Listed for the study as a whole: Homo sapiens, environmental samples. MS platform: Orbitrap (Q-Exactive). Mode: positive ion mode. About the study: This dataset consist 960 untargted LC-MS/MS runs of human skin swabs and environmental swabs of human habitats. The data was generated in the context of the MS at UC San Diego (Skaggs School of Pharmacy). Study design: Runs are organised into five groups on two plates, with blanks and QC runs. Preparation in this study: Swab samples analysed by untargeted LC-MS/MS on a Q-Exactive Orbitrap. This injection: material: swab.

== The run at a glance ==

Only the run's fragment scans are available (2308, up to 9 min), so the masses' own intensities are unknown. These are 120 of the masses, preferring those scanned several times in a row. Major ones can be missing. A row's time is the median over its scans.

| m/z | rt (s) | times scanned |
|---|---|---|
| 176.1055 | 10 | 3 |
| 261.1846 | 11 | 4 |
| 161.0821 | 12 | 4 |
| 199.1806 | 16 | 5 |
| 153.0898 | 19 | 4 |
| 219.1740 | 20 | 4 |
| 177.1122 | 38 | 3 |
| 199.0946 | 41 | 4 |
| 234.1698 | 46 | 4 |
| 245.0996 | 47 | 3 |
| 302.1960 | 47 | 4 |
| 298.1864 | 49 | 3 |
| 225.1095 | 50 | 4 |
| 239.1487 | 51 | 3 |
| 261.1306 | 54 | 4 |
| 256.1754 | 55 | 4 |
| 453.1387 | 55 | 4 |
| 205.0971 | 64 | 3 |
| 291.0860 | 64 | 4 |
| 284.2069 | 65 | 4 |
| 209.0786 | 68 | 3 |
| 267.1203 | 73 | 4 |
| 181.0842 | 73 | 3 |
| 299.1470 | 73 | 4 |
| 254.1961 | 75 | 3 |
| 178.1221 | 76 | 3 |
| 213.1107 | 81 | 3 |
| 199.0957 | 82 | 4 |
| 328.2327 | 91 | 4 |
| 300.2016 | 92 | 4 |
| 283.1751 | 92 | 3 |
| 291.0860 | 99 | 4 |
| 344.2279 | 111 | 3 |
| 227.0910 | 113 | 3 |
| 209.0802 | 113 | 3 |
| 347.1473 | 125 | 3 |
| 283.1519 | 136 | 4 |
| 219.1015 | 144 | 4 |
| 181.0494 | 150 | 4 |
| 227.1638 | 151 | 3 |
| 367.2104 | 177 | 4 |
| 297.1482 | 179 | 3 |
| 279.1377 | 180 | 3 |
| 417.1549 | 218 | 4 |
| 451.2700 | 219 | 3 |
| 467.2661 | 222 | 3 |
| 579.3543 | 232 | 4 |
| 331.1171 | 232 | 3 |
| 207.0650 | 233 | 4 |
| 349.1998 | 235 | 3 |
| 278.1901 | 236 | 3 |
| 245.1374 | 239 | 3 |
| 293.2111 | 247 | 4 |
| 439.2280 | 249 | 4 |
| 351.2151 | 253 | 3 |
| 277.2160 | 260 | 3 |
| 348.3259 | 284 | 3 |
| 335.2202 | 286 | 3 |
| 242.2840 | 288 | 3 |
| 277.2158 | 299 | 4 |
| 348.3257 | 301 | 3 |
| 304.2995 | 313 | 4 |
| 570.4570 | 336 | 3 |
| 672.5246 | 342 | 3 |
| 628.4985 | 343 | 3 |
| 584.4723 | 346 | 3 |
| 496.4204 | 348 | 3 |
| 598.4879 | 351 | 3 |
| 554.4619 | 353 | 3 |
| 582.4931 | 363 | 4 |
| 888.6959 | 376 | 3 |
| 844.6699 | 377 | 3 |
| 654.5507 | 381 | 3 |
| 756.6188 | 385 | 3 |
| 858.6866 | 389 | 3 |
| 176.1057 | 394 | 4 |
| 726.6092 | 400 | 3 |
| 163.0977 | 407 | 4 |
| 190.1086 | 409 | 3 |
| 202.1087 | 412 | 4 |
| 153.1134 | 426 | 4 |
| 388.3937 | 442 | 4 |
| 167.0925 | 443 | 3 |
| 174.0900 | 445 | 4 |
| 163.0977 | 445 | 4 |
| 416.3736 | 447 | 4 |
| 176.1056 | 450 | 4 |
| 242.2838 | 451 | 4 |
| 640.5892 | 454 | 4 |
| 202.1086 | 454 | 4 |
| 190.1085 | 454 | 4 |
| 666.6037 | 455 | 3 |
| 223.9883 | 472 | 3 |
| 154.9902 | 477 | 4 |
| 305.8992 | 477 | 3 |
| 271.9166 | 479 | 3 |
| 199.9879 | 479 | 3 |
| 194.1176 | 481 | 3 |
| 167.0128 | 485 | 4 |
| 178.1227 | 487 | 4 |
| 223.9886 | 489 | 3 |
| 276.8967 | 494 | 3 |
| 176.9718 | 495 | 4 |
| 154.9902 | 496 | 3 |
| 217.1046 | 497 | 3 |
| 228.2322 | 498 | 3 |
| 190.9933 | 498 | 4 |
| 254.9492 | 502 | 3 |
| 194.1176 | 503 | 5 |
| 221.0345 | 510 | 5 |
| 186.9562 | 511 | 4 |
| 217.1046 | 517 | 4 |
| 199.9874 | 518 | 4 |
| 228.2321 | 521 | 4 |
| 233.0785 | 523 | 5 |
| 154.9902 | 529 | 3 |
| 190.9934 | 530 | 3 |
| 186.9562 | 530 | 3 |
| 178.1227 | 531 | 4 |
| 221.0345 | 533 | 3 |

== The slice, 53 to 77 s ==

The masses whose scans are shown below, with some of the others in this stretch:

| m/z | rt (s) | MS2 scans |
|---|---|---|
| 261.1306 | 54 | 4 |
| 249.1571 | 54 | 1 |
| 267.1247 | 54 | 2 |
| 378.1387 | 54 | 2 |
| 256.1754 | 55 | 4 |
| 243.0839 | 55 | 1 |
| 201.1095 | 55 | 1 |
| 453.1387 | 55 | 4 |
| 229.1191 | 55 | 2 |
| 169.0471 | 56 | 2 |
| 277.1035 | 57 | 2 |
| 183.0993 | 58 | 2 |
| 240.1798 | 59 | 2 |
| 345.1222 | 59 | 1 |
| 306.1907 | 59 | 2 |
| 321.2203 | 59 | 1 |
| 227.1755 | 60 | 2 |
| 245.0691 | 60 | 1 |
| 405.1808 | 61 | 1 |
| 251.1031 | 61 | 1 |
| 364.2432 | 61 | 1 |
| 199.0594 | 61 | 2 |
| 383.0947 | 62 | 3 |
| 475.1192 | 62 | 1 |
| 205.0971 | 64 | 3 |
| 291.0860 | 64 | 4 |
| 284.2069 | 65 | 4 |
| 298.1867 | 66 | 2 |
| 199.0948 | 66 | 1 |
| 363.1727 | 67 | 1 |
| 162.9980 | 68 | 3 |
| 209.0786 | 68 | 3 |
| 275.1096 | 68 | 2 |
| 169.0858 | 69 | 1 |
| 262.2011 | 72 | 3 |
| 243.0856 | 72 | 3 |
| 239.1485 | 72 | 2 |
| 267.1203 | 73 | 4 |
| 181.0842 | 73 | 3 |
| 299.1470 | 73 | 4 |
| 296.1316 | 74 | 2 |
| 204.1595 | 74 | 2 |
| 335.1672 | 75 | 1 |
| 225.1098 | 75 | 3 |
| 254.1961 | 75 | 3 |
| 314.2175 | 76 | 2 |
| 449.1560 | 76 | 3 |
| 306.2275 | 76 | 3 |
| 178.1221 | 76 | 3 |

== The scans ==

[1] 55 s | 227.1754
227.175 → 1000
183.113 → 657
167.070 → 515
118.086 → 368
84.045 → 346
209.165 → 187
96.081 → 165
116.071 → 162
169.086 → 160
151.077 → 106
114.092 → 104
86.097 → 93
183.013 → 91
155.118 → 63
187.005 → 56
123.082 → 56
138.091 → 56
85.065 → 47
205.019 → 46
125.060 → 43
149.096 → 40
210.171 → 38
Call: Composition C12H23N2O2+; not identified further. (p = 0.93).
Fragment ions:
84.045 C4H6NO+
85.065 C5H9O+
86.097 C5H12N+
96.081 C6H10N+
114.092 C6H12NO+
116.071 C5H10NO2+
118.086 C5H12NO2+
125.060 C7H9O2+
138.091 C8H12NO+
149.096 C10H13O+
155.118 C8H15N2O+
183.113 C9H15N2O2+
209.165 C12H21N2O+
227.175 C12H23N2O2+ precursor

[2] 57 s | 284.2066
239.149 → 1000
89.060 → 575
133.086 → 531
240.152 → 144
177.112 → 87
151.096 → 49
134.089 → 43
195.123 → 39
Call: [M+NH4]+ of C12H26O6; best candidate, uncertain: 3,6,9,12,15-Pentaoxaheptadecan-1-ol, CCOCCOCCOCCOCCOCCO. (p = 0.55).
Fragment ions:
89.060 C4H9O2+
151.096 C6H15O4+
239.149 C10H23O6+
Candidates for C12H26O6 [M+NH4]+, with the chance of each:
3,6,9,12,15-Pentaoxaheptadecan-1-ol, CCOCCOCCOCCOCCOCCO: 0.55
none of these: 0.45

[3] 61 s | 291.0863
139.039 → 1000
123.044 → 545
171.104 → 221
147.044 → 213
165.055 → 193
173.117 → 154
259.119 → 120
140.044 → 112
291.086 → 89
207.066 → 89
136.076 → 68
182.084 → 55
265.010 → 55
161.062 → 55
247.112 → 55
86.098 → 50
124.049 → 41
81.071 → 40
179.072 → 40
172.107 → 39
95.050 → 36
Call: Likely epicatechin, Oc1cc(O)c2c(c1)OC(c1ccc(O)c(O)c1)C(O)C2 (C15H14O6, [M+H]+). (p = 0.79). Class: Flavonoids.
Fragment ions:
123.044 C7H7O2+
139.039 C7H7O3+
147.044 C9H7O2+
165.055 C9H9O3+
207.066 C11H11O4+
291.086 C15H15O6+ precursor
Candidates for C15H14O6 [M+H]+, with the chance of each:
epicatechin, Oc1cc(O)c2c(c1)OC(c1ccc(O)c(O)c1)C(O)C2: 0.79
Oc1cc(O)c(CC2OC2c2ccc(O)c(O)c2)c(O)c1: 0.03
none of these: 0.18

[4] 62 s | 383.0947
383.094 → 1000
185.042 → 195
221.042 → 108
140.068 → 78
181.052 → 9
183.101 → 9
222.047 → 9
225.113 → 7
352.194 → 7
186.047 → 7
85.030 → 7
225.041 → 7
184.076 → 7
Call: C15H20NaO10+; most likely C15H20O10 as [M+Na]+. No structure assigned. (p = 0.97).
Fragment ions:
183.101 C10H15O3+
185.042 C6H10NaO5+
221.042 C9H10NaO5+
383.094 C15H20NaO10+ precursor
Candidates for C15H20O10 [M+Na]+, with the chance of each:
Benzoic acid + 1O, 2MeO, O-Hex, COc1cc(C(=O)OC2OC(CO)C(O)C(O)C2O)cc(OC)c1O: 0.11
Glucosyringic acid, COc1cc(C(=O)O)cc(OC)c1OC1OC(CO)C(O)C(O)C1O: 0.10
COc1cc(C(=O)OC2OC(CO)C(O)C(O)C2O)cc(O)c1OC: 0.06
none of these: 0.73

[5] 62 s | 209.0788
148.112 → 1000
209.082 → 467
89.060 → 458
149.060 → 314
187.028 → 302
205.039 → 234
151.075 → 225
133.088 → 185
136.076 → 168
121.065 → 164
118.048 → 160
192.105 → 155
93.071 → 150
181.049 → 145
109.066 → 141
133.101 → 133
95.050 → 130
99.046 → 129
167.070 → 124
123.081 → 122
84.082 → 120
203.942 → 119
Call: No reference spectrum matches. Formula: undetermined. Low-mass fragments fit 136.076 C8H10NO+, 123.081 C8H11O+, 95.050 C6H7O+, 89.060 C4H9O2+. Commonly read as 136.076 (tyrosine immonium), 89.060 (polyethylene glycol unit), though other structures fit.

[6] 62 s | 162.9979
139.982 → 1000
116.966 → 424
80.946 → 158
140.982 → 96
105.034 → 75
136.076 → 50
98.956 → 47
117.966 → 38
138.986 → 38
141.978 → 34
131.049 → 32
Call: Reads as inorganic or metal-containing ion. (p = 0.80)

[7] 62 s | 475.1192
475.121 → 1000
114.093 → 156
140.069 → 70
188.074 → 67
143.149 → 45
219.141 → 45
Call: Composition C21H24NaO11+; not identified further. Another ion of the same compound would help confirm this.

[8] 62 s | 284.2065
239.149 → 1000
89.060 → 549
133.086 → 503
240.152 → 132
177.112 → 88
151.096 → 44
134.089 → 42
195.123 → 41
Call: [M+NH4]+ of C12H26O6; best candidate, uncertain: 3,6,9,12,15-Pentaoxaheptadecan-1-ol, CCOCCOCCOCCOCCOCCO. (p = 0.55).
Fragment ions:
89.060 C4H9O2+
151.096 C6H15O4+
195.123 C8H19O5+
239.149 C10H23O6+
Candidates for C12H26O6 [M+NH4]+, with the chance of each:
3,6,9,12,15-Pentaoxaheptadecan-1-ol, CCOCCOCCOCCOCCOCCO: 0.55
none of these: 0.45

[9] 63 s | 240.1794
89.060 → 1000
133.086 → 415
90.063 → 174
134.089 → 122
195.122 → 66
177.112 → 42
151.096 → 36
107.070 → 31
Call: Likely 3,6,9,12-Tetraoxatetradecan-1-ol, CCOCCOCCOCCOCCO (C10H22O5, [M+NH4]+). (p = 0.75).
Fragment ions:
89.060 C4H9O2+
177.112 C8H17O4+
195.122 C8H19O5+
Candidates for C10H22O5 [M+NH4]+, with the chance of each:
3,6,9,12-Tetraoxatetradecan-1-ol, CCOCCOCCOCCOCCO: 0.75
none of these: 0.25

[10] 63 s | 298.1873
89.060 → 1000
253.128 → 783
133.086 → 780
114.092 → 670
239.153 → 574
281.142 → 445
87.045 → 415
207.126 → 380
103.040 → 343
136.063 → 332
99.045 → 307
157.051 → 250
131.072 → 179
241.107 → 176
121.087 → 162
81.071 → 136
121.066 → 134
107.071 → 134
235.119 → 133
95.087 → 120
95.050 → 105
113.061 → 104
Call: Ion formula probably C12H28NO7+. This scan alone may not settle the call. (p = 0.79).
Fragment ions:
81.071 C6H9+
89.060 C4H9O2+
107.071 C4H11O3+
113.061 C6H9O2+
121.087 C5H13O3+
207.126 C12H17NO2+•
253.128 C10H21O7+

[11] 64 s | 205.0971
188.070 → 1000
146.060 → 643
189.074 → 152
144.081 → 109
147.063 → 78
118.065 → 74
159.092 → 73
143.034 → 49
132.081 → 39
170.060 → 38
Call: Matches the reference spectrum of Tryptophan. Formula C11H12N2O2, ion [M+H]+, structure NC(Cc1c[nH]c2ccccc12)C(=O)O. Ambiguous: O=C(O)CNCc1c[nH]c2ccccc12 fits too.
Fragment ions:
118.065 C8H8N+
132.081 C9H10N+
144.081 C10H10N+
146.060 C9H8NO+
159.092 C10H11N2+
170.060 C11H8NO+
188.070 C11H10NO2+

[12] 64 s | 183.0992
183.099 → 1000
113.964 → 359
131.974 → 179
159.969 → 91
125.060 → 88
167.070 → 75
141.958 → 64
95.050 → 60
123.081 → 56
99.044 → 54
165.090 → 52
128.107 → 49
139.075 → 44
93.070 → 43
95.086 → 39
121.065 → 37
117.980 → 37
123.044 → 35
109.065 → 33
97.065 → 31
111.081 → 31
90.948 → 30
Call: Composition C6H11N6O+; not identified further.

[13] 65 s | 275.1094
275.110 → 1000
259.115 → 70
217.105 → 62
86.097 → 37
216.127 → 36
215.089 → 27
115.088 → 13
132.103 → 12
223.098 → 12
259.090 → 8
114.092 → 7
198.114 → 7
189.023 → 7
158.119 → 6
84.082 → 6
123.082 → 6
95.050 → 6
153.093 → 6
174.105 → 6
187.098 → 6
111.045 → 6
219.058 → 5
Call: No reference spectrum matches. Formula: undetermined. Precursor loses C2H4O2 to 215.089. Low-mass fragments fit 111.045 C6H7O2+.

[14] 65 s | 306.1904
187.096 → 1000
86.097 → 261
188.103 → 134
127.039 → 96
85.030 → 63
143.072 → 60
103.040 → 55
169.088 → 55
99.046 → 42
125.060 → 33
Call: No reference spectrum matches. Ranked ion formulas (unconfirmed): C14H28NO6+, score 0.48. Low-mass fragments fit 86.097 C5H12N+. Commonly read as 86.097 (leucine or isoleucine immonium), though other structures fit.

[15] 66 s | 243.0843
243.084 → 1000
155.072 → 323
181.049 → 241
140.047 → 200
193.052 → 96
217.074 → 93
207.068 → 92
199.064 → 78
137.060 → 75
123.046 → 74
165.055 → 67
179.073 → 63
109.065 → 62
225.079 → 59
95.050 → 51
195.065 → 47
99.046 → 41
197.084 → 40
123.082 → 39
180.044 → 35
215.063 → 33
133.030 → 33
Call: Ion formula probably C9H16NaO6+. Another ion of the same compound would help confirm this.

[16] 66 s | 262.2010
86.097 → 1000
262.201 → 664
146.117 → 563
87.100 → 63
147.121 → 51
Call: C13H28NO4+; most likely C13H27NO4 as [M+H]+. No structure assigned. (p = 0.80).
Fragment ions:
86.097 C5H12N+
146.117 C7H16NO2+
262.201 C13H28NO4+ precursor

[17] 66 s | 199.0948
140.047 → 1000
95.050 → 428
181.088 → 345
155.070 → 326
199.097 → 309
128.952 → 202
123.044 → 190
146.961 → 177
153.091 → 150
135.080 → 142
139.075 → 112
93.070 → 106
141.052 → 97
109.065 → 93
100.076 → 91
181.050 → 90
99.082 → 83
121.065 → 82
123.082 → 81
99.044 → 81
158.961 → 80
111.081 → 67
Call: Ion formula probably C8H16NaO4+. Another ion of the same compound would help confirm this. Some main peaks are unassigned, so the spectrum may be mixed.

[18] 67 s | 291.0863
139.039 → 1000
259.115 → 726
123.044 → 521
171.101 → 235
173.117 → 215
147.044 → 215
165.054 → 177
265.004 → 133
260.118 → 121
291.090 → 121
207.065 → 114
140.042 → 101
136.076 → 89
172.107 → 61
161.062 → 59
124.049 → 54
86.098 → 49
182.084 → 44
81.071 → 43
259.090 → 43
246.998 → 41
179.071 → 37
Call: Likely epicatechin, Oc1cc(O)c2c(c1)OC(c1ccc(O)c(O)c1)C(O)C2 (C15H14O6, [M+H]+). (p = 0.80).
Fragment ions:
123.044 C7H7O2+
139.039 C7H7O3+
147.044 C9H7O2+
165.054 C9H9O3+
207.065 C11H11O4+
Candidates for C15H14O6 [M+H]+, with the chance of each:
epicatechin, Oc1cc(O)c2c(c1)OC(c1ccc(O)c(O)c1)C(O)C2: 0.80
Oc1cc(O)c(CC2OC2c2ccc(O)c(O)c2)c(O)c1: 0.03
none of these: 0.17

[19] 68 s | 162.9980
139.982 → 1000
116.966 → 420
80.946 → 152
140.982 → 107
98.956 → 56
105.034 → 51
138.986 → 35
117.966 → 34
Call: Reads as inorganic or metal-containing ion. (p = 0.80)

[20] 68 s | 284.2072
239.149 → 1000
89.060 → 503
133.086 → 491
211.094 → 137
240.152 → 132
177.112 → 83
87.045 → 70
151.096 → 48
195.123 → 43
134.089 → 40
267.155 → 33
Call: [M+NH4]+ of C12H26O6; best candidate, uncertain: 3,6,9,12,15-Pentaoxaheptadecan-1-ol, CCOCCOCCOCCOCCOCCO. (p = 0.54).
Fragment ions:
87.045 C4H7O2+
89.060 C4H9O2+
151.096 C6H15O4+
195.123 C8H19O5+
239.149 C10H23O6+
Candidates for C12H26O6 [M+NH4]+, with the chance of each:
3,6,9,12,15-Pentaoxaheptadecan-1-ol, CCOCCOCCOCCOCCOCCO: 0.54
none of these: 0.46

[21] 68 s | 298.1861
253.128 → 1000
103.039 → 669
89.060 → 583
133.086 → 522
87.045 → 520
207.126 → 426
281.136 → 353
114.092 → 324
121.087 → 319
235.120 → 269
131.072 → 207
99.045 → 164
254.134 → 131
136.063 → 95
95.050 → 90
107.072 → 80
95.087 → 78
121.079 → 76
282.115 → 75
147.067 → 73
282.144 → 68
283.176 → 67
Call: Ion formula probably C12H28NO7+. (p = 0.59).
Fragment ions:
87.045 C4H7O2+
89.060 C4H9O2+
95.087 C7H11+
103.039 C4H7O3+
207.126 C12H17NO2+•
253.128 C10H21O7+

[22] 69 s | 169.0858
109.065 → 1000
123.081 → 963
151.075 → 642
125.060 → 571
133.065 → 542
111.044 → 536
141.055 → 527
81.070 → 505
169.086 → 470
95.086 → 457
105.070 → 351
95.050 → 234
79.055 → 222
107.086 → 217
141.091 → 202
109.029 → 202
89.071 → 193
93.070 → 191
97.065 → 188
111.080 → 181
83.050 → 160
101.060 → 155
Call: C9H13O3+; most likely C9H12O3 as [M+H]+. No structure assigned. (p = 0.96).
Fragment ions:
79.055 C6H7+
81.070 C6H9+
83.050 C5H7O+
93.070 C7H9+
95.050 C6H7O+
95.086 C7H11+
97.065 C6H9O+
101.060 C5H9O2+
105.070 C8H9+
107.086 C8H11+
109.029 C6H5O2+
109.065 C7H9O+
111.044 C6H7O2+
111.080 C7H11O+
123.081 C8H11O+
125.060 C7H9O2+
133.065 C9H9O+
141.055 C7H9O3+
141.091 C8H13O2+
151.075 C9H11O2+
169.086 C9H13O3+ precursor

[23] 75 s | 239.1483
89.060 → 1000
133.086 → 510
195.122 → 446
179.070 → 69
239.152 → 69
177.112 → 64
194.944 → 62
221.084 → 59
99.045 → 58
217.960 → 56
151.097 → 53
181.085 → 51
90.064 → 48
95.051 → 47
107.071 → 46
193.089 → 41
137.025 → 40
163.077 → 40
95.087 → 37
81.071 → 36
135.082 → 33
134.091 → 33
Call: Composition C10H23O6+; not identified further. May be an in-source fragment. (p = 1.00).
Fragment ions:
89.060 C4H9O2+
99.045 C5H7O2+
107.071 C4H11O3+
151.097 C6H15O4+
177.112 C8H17O4+
195.122 C8H19O5+
239.152 C10H23O6+ precursor

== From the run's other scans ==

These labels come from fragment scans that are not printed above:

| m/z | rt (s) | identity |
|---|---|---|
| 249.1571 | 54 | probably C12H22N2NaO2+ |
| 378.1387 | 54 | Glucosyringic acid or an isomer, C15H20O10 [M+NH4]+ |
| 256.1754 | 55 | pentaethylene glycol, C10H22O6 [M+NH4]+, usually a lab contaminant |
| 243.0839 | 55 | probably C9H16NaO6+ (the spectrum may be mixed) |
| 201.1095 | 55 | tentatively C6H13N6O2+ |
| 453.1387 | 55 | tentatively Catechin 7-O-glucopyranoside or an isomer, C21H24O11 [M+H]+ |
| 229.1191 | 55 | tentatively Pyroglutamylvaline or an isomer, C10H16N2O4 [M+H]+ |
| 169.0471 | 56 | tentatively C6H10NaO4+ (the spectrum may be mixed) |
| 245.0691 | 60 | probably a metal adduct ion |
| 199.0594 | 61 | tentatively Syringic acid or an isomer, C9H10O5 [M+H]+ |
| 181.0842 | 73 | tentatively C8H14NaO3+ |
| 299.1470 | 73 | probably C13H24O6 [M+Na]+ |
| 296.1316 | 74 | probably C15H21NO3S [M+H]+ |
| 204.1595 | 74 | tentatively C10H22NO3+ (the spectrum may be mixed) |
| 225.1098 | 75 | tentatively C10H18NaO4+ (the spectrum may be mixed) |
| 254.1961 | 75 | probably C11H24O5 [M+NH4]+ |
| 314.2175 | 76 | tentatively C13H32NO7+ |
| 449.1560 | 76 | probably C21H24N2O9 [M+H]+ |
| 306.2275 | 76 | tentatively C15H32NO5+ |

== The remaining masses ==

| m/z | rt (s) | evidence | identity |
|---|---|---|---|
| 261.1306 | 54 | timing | probably [M+Na]+ of the molecule that gives 256.1754 (pentaethylene glycol), usually a lab contaminant |
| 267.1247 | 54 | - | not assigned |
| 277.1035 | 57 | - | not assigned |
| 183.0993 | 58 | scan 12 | probably C6H11N6O+ |
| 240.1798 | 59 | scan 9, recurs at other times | likely 3,6,9,12-Tetraoxatetradecan-1-ol, C10H22O5 [M+NH4]+, usually a lab contaminant (perhaps background, or a peak's tail) |
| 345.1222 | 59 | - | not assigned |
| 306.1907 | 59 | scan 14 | not assigned |
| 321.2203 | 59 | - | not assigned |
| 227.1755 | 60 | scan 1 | C12H23N2O2+ |
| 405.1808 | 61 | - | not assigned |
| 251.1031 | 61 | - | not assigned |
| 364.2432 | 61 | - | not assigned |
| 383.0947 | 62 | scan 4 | probably C15H20O10 [M+Na]+ |
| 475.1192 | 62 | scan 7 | probably C21H24NaO11+ |
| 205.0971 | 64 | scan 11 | putatively Tryptophan or an isomer, C11H12N2O2 [M+H]+ |
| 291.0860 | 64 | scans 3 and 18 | likely epicatechin, C15H14O6 [M+H]+ |
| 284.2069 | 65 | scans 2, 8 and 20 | tentatively 3,6,9,12,15-Pentaoxaheptadecan-1-ol, C12H26O6 [M+NH4]+, usually a lab contaminant |
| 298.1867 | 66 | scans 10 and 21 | tentatively C12H28NO7+ |
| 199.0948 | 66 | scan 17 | tentatively C8H16NaO4+ (the spectrum may be mixed) |
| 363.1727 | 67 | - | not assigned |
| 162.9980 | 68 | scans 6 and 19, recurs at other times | probably an inorganic or metal-containing ion (perhaps background, or a peak's tail) |
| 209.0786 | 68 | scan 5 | not assigned |
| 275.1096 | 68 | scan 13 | not assigned |
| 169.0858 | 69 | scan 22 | probably C9H12O3 [M+H]+ |
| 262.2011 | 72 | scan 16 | probably C13H27NO4 [M+H]+ |
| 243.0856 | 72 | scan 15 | tentatively C9H16NaO6+ |
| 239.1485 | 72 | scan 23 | C10H23O6+ |
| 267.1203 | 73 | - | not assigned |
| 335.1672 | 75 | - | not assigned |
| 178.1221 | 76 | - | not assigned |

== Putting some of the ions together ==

- At 55 s, 2 masses probably come from one molecule, pentaethylene glycol (C10H22O6), usually a lab contaminant: 256.1754 [M+NH4]+ and 261.1306 [M+Na]+.